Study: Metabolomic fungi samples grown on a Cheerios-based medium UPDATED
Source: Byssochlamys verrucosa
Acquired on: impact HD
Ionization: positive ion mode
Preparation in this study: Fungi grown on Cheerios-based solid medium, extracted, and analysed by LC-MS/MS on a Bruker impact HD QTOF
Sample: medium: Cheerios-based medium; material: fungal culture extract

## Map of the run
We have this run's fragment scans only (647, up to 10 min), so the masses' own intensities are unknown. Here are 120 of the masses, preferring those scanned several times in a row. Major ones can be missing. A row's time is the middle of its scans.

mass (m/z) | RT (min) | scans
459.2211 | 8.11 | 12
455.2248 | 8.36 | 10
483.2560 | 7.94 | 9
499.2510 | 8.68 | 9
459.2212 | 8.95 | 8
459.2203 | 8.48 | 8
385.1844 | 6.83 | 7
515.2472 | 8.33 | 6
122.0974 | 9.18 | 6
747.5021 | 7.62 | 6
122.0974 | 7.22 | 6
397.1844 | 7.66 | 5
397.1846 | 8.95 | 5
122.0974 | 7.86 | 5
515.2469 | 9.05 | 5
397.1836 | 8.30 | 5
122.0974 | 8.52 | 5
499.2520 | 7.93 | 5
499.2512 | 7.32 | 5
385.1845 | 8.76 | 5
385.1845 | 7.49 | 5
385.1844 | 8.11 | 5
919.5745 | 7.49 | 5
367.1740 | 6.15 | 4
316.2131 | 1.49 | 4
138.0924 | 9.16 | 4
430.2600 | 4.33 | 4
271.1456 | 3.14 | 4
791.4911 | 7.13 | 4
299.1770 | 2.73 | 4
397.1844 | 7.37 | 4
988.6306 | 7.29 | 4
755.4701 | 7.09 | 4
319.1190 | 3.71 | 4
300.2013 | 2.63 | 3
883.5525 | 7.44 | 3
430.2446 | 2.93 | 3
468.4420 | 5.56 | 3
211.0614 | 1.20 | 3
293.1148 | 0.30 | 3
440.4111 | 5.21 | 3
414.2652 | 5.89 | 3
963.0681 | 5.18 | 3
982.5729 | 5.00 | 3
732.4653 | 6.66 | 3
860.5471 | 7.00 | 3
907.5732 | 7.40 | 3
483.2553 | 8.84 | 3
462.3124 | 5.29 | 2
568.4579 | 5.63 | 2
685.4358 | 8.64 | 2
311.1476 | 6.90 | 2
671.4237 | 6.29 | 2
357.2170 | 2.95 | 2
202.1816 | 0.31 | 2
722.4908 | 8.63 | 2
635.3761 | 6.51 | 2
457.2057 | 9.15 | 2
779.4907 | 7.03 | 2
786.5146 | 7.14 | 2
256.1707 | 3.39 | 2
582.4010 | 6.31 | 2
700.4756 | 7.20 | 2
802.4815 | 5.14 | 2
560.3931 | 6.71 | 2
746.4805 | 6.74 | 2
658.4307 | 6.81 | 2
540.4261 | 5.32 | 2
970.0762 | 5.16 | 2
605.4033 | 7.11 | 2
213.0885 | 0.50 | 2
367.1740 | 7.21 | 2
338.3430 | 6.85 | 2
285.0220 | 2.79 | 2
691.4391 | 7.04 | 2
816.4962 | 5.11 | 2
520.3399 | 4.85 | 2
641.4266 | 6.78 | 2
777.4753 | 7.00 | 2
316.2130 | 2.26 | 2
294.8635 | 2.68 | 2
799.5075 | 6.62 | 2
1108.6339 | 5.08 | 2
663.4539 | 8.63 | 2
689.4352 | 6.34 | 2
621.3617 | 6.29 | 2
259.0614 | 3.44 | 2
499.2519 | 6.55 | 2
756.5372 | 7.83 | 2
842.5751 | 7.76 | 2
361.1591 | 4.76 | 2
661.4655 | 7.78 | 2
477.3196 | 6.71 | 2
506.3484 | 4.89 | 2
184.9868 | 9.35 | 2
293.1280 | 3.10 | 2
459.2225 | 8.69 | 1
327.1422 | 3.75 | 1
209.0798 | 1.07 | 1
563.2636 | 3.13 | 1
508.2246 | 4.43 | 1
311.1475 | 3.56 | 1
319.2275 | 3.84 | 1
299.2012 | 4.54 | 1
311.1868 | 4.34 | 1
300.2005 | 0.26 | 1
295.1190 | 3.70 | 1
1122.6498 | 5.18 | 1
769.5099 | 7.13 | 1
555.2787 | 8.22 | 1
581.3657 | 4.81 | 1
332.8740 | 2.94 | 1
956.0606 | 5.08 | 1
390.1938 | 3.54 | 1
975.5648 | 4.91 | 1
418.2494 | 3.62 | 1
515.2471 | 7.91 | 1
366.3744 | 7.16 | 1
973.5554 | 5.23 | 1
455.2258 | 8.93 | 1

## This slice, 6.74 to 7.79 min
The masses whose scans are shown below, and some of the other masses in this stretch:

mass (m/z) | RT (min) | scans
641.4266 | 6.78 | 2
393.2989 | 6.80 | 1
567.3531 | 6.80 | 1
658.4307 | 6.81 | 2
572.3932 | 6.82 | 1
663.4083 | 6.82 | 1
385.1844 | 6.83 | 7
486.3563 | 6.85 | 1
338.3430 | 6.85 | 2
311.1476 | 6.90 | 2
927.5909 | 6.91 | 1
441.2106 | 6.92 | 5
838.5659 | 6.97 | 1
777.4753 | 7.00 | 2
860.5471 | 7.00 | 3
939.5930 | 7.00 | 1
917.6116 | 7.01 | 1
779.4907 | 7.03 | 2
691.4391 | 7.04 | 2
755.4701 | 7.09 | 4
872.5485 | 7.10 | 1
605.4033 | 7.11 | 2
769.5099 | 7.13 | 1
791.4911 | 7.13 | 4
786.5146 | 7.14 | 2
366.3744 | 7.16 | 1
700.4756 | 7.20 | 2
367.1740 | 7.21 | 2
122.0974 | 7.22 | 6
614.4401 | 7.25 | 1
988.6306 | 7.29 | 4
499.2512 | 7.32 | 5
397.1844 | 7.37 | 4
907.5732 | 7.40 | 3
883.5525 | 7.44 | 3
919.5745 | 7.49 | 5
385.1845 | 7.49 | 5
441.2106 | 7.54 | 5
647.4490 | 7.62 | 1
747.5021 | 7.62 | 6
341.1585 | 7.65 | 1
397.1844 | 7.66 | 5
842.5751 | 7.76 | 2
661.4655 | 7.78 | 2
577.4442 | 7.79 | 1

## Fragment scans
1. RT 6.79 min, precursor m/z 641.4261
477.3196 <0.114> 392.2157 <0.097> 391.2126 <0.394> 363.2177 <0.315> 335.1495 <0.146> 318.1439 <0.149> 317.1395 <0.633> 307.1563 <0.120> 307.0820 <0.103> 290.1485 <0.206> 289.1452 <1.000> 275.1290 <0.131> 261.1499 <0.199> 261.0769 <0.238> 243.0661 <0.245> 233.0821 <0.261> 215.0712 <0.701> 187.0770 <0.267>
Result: Tentative composition C35H61O10+. This ion alone may not settle the call. Confidence 0.66.

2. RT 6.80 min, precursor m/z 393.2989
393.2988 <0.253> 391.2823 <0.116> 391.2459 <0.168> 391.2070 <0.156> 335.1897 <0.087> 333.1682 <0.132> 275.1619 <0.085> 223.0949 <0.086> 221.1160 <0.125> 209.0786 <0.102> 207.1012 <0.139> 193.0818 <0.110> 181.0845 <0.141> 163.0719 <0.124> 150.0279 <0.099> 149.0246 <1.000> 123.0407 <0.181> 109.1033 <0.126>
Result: Tentative composition C22H42NaO4+. This scan alone may not settle the call.

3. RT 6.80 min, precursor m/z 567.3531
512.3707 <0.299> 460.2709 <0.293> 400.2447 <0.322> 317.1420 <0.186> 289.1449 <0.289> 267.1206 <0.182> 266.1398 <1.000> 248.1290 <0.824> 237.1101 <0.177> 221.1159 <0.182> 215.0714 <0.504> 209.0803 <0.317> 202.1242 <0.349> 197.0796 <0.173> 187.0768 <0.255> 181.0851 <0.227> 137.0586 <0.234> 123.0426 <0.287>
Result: Tentative formulas, best first: C29H52NaO9+, score 0.12.

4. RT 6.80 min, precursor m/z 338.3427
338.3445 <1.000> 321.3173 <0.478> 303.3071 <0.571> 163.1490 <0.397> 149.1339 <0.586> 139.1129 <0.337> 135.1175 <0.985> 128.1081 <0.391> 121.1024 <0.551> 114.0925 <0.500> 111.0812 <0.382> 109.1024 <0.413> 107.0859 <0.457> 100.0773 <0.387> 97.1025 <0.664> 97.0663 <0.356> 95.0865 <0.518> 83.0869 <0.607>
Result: Mass differences fit NH3 to 321.3173, H2O + NH3 to 303.3071. Fragment formulas: 303.3071 C22H39+, 149.1339 C11H17+, 135.1175 C10H15+, 121.1024 C9H13+, 97.1025 C7H13+, 83.0869 C6H11+. C22H44NO+; most likely C22H43NO as [M+H]+. No structure assigned. Confidence 0.96.

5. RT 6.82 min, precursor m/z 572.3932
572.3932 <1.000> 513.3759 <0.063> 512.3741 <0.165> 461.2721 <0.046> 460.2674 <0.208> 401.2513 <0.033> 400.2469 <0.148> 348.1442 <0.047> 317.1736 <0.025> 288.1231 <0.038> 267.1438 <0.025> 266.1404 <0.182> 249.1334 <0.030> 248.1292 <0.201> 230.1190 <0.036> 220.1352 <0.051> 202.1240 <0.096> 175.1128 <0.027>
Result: Mass differences fit C2H4O2 to 512.3741.

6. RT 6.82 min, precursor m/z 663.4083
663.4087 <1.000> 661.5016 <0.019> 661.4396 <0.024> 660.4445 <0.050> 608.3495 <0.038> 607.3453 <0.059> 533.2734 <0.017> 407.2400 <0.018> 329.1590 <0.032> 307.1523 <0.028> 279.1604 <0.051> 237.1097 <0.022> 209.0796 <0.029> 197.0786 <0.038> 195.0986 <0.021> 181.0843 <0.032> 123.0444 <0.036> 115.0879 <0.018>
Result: Mass differences fit C4H8 to 607.3453. C35H60NaO10+; most likely C35H60O10 as [M+Na]+. No structure assigned. This scan alone may not settle the call. Confidence 0.72.

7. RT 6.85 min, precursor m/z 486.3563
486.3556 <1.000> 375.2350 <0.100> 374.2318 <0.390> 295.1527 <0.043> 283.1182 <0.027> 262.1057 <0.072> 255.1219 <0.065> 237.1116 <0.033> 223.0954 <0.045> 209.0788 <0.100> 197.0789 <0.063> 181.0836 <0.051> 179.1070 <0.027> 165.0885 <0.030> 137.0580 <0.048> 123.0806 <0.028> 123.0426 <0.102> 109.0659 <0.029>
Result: Tentative formulas, best first: C25H48N3O6+, score 0.09.

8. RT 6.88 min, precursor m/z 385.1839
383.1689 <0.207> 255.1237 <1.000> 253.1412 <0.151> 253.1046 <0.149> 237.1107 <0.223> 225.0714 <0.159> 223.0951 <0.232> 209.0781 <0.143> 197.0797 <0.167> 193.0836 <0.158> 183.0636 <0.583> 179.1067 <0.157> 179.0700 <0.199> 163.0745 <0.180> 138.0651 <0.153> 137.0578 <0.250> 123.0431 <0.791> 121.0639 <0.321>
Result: Mass differences fit C5H8O4 to 253.1412. Fragment formulas: 237.1107 C11H18NaO4+, 223.0951 C10H16NaO4+, 183.0636 C7H12NaO4+, 179.0700 C8H12NaO3+, 163.0745 C8H12NaO2+, 121.0639 C6H10NaO+. Tentative composition C17H30NaO8+. Confidence 0.60.

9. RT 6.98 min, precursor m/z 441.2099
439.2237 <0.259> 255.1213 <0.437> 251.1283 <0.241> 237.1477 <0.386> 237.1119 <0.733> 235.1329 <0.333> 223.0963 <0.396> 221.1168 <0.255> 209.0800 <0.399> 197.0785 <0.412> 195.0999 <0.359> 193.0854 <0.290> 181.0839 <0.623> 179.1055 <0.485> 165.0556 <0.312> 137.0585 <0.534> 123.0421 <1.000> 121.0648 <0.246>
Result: C20H34NaO9+; most likely C20H34O9 as [M+Na]+. No structure assigned. This scan alone may not settle the call. Confidence 0.71.

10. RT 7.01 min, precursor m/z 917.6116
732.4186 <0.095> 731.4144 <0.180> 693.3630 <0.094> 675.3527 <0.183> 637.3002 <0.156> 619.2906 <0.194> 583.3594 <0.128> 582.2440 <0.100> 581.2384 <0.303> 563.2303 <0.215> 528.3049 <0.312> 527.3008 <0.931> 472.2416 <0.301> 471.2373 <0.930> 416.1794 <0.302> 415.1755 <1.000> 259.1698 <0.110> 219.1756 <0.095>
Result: Tentatively CC(C)(C)c1cc(CCC(=O)OCC(CO)(COC(=O)CCc2cc(C(C)(C)C)c(O)c(C(C)(C)C)c2)COC(=O)CCc2cc(C(C)(C)C)c(O)c(C(C)(C)C)c2)cc(C(C)(C)C)c1O (C56H84O10, [M+H]+). This scan alone may not settle the call. Confidence 0.64.
Candidates for C56H84O10 [M+H]+, with the chance of each:
  0.64 CC(C)(C)c1cc(CCC(=O)OCC(CO)(COC(=O)CCc2cc(C(C)(C)C)c(O)c(C(C)(C)C)c2)COC(=O)CCc2cc(C(C)(C)C)c(O)c(C(C)(C)C)c2)cc(C(C)(C)C)c1O
  0.36 other

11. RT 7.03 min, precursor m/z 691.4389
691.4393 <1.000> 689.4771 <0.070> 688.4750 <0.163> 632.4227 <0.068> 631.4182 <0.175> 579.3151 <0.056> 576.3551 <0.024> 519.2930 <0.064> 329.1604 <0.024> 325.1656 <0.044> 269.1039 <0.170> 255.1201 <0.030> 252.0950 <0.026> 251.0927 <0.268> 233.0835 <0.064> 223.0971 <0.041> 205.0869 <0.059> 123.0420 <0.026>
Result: Mass differences fit C2H4O2 to 631.4182. Assigned ions: 631.4182 C35H60NaO8+, 269.1039 C13H17O6+, 233.0835 C13H13O4+. C37H64NaO10+; most likely C37H64O10 as [M+Na]+. No structure assigned. Confidence 0.76.

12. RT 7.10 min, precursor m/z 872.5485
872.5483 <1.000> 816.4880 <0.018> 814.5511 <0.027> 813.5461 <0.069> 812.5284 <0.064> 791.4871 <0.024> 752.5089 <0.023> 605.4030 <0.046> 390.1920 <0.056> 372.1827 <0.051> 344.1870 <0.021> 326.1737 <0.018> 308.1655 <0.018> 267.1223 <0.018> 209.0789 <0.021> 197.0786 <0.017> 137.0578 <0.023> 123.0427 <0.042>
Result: Mass differences fit C4H8 to 816.4880, C2H4O2 to 812.5284.

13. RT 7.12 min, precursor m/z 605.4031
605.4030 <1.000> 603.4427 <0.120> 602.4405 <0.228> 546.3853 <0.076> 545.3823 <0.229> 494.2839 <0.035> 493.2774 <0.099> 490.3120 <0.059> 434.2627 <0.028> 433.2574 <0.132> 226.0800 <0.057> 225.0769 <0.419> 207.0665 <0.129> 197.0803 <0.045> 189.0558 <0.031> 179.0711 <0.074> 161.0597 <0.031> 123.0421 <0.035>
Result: Mass differences fit C2H4O2 to 545.3823. Tentative composition C33H58NaO8+. Confidence 0.58.

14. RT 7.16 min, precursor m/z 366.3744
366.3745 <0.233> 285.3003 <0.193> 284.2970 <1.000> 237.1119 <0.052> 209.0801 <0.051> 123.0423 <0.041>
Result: [M+H]+ of C24H47NO; a weak lead is N-cyclohexyloctadecanamide, CCCCCCCCCCCCCCCCCC(=O)NC1CCCCC1 or something close to it. This scan alone may not settle the call. Confidence 0.68.

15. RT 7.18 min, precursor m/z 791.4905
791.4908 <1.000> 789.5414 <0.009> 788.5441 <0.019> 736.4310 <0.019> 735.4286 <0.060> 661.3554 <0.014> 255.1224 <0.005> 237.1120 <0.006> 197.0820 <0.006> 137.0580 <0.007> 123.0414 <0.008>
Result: Mass differences fit C4H8 to 735.4286. Tentative composition C42H72NaO12+. This scan alone may not settle the call. Confidence 0.71.

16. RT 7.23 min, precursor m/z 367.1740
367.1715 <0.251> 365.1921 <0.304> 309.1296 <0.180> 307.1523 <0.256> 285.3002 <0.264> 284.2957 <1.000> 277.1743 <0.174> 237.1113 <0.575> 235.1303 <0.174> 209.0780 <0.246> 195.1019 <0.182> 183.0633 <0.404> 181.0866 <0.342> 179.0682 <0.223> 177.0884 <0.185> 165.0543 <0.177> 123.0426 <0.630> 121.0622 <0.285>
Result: Mass differences fit C2H4O2 to 307.1523, C5H8O4 to 235.1303. Tentative composition C17H28NaO7+. This spectrum alone may not be enough to confirm it. Confidence 0.69.

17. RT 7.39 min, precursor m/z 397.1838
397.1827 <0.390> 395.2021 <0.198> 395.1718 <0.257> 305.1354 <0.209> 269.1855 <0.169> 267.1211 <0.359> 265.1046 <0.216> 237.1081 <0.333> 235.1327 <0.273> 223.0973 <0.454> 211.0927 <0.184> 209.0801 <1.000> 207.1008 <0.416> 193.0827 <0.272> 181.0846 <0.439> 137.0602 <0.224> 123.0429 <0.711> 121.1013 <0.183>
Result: Mass differences fit C6H10O5 to 235.1327. C18H30NaO8+; most likely C18H30O8 as [M+Na]+. No structure assigned. This scan alone may not settle the call. Confidence 0.84.

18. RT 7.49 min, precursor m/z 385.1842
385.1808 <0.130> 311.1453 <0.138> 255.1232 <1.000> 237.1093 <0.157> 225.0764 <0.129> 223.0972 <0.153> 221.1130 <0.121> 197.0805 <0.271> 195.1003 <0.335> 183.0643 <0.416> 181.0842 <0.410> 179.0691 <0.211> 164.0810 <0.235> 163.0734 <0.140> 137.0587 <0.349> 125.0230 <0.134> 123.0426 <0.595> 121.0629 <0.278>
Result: Tentative composition C17H30NaO8+. Confidence 0.60.

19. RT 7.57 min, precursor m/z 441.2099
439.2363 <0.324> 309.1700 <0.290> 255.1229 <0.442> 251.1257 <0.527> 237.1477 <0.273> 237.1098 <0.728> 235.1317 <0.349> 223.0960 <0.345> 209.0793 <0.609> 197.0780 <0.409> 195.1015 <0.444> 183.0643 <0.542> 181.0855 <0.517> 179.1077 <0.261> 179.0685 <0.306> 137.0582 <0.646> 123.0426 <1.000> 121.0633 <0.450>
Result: Mass differences fit C5H8O4 to 309.1700. C20H34NaO9+; most likely C20H34O9 as [M+Na]+. No structure assigned. This scan alone may not settle the call. Confidence 0.79.

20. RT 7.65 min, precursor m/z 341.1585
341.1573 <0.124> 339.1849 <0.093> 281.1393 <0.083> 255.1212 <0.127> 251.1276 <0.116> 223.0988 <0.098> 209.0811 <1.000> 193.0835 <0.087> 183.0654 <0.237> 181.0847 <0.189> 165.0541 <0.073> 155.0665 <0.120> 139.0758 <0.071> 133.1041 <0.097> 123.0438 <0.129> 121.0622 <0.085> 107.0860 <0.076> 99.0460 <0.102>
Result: Tentative composition C15H26NaO7+. This spectrum alone may not be enough to confirm it. Confidence 0.69.

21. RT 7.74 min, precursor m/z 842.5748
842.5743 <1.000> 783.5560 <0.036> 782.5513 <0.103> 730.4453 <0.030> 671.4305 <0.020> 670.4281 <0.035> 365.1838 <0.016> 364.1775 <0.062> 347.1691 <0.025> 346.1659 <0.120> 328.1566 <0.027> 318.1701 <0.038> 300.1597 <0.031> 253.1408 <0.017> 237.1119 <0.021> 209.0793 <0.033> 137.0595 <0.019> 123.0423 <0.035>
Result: Mass differences fit C2H4O2 to 782.5513.

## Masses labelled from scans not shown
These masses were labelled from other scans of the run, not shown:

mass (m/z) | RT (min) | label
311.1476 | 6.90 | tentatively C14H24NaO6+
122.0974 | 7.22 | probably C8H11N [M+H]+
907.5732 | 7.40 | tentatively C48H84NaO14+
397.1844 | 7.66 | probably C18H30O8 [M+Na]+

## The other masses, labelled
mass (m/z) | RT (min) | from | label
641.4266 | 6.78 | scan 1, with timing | probably [M+H]+ of the molecule that gives 663.4083 (C35H60O10)
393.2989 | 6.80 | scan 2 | tentatively C22H42NaO4+
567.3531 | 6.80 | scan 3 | unlabelled
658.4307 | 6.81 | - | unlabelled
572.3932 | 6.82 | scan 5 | unlabelled
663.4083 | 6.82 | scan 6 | probably C35H60O10 [M+Na]+
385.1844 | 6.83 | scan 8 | tentatively C17H30NaO8+
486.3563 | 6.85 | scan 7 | unlabelled
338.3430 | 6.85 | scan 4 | probably C22H43NO [M+H]+
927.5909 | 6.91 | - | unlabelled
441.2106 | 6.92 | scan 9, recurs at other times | probably C20H34O9 [M+Na]+ (perhaps background, or a peak's tail)
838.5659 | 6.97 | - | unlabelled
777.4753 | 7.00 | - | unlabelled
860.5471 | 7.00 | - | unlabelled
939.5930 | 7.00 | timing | probably [M+Na]+ of the molecule that gives 917.6116 (C56H84O10), usually a lab contaminant
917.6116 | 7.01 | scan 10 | tentatively CC(C)(C)c1cc(CCC(=O)OCC(CO)(COC(=O)CCc2cc(C(C)(C)C)c(O)c(C(C)(C)C)c2)COC(=O)CCc2cc(C(C)(C)C)c(O)c(C(C)(C)C)c2)cc(C(C)(C)C)c1O, C56H84O10 [M+H]+, usually a lab contaminant
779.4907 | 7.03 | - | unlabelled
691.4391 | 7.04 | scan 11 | probably C37H64O10 [M+Na]+
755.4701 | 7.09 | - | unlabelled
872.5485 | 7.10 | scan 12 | unlabelled
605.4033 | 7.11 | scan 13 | tentatively C33H58NaO8+
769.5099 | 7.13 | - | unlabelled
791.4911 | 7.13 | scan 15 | tentatively C42H72NaO12+
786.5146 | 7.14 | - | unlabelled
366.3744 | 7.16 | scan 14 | tentatively N-cyclohexyloctadecanamide or an isomer, C24H47NO [M+H]+, usually a lab contaminant
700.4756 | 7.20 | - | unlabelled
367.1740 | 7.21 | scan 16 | tentatively C17H28NaO7+
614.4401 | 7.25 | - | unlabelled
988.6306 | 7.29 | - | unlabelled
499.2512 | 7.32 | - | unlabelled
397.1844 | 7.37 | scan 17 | probably C18H30O8 [M+Na]+
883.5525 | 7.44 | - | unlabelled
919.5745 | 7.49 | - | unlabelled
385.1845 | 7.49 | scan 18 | tentatively C17H30NaO8+
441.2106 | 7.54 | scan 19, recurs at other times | probably C20H34O9 [M+Na]+ (perhaps background, or a peak's tail)
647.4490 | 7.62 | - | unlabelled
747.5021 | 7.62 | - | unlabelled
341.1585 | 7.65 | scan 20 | tentatively C15H26NaO7+
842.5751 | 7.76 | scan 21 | unlabelled
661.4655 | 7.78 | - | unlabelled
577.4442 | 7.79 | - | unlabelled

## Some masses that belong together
- At 6.82 min, 2 masses probably come from one molecule, C35H60O10: 663.4083 [M+Na]+ and 641.4266 [M+H]+.
- At 7.01 min, 2 masses probably come from one molecule, tentatively CC(C)(C)c1cc(CCC(=O)OCC(CO)(COC(=O)CCc2cc(C(C)(C)C)c(O)c(C(C)(C)C)c2)COC(=O)CCc2cc(C(C)(C)C)c(O)c(C(C)(C)C)c2)cc(C(C)(C)C)c1O (C56H84O10), usually a lab contaminant: 917.6116 [M+H]+ and 939.5930 [M+Na]+.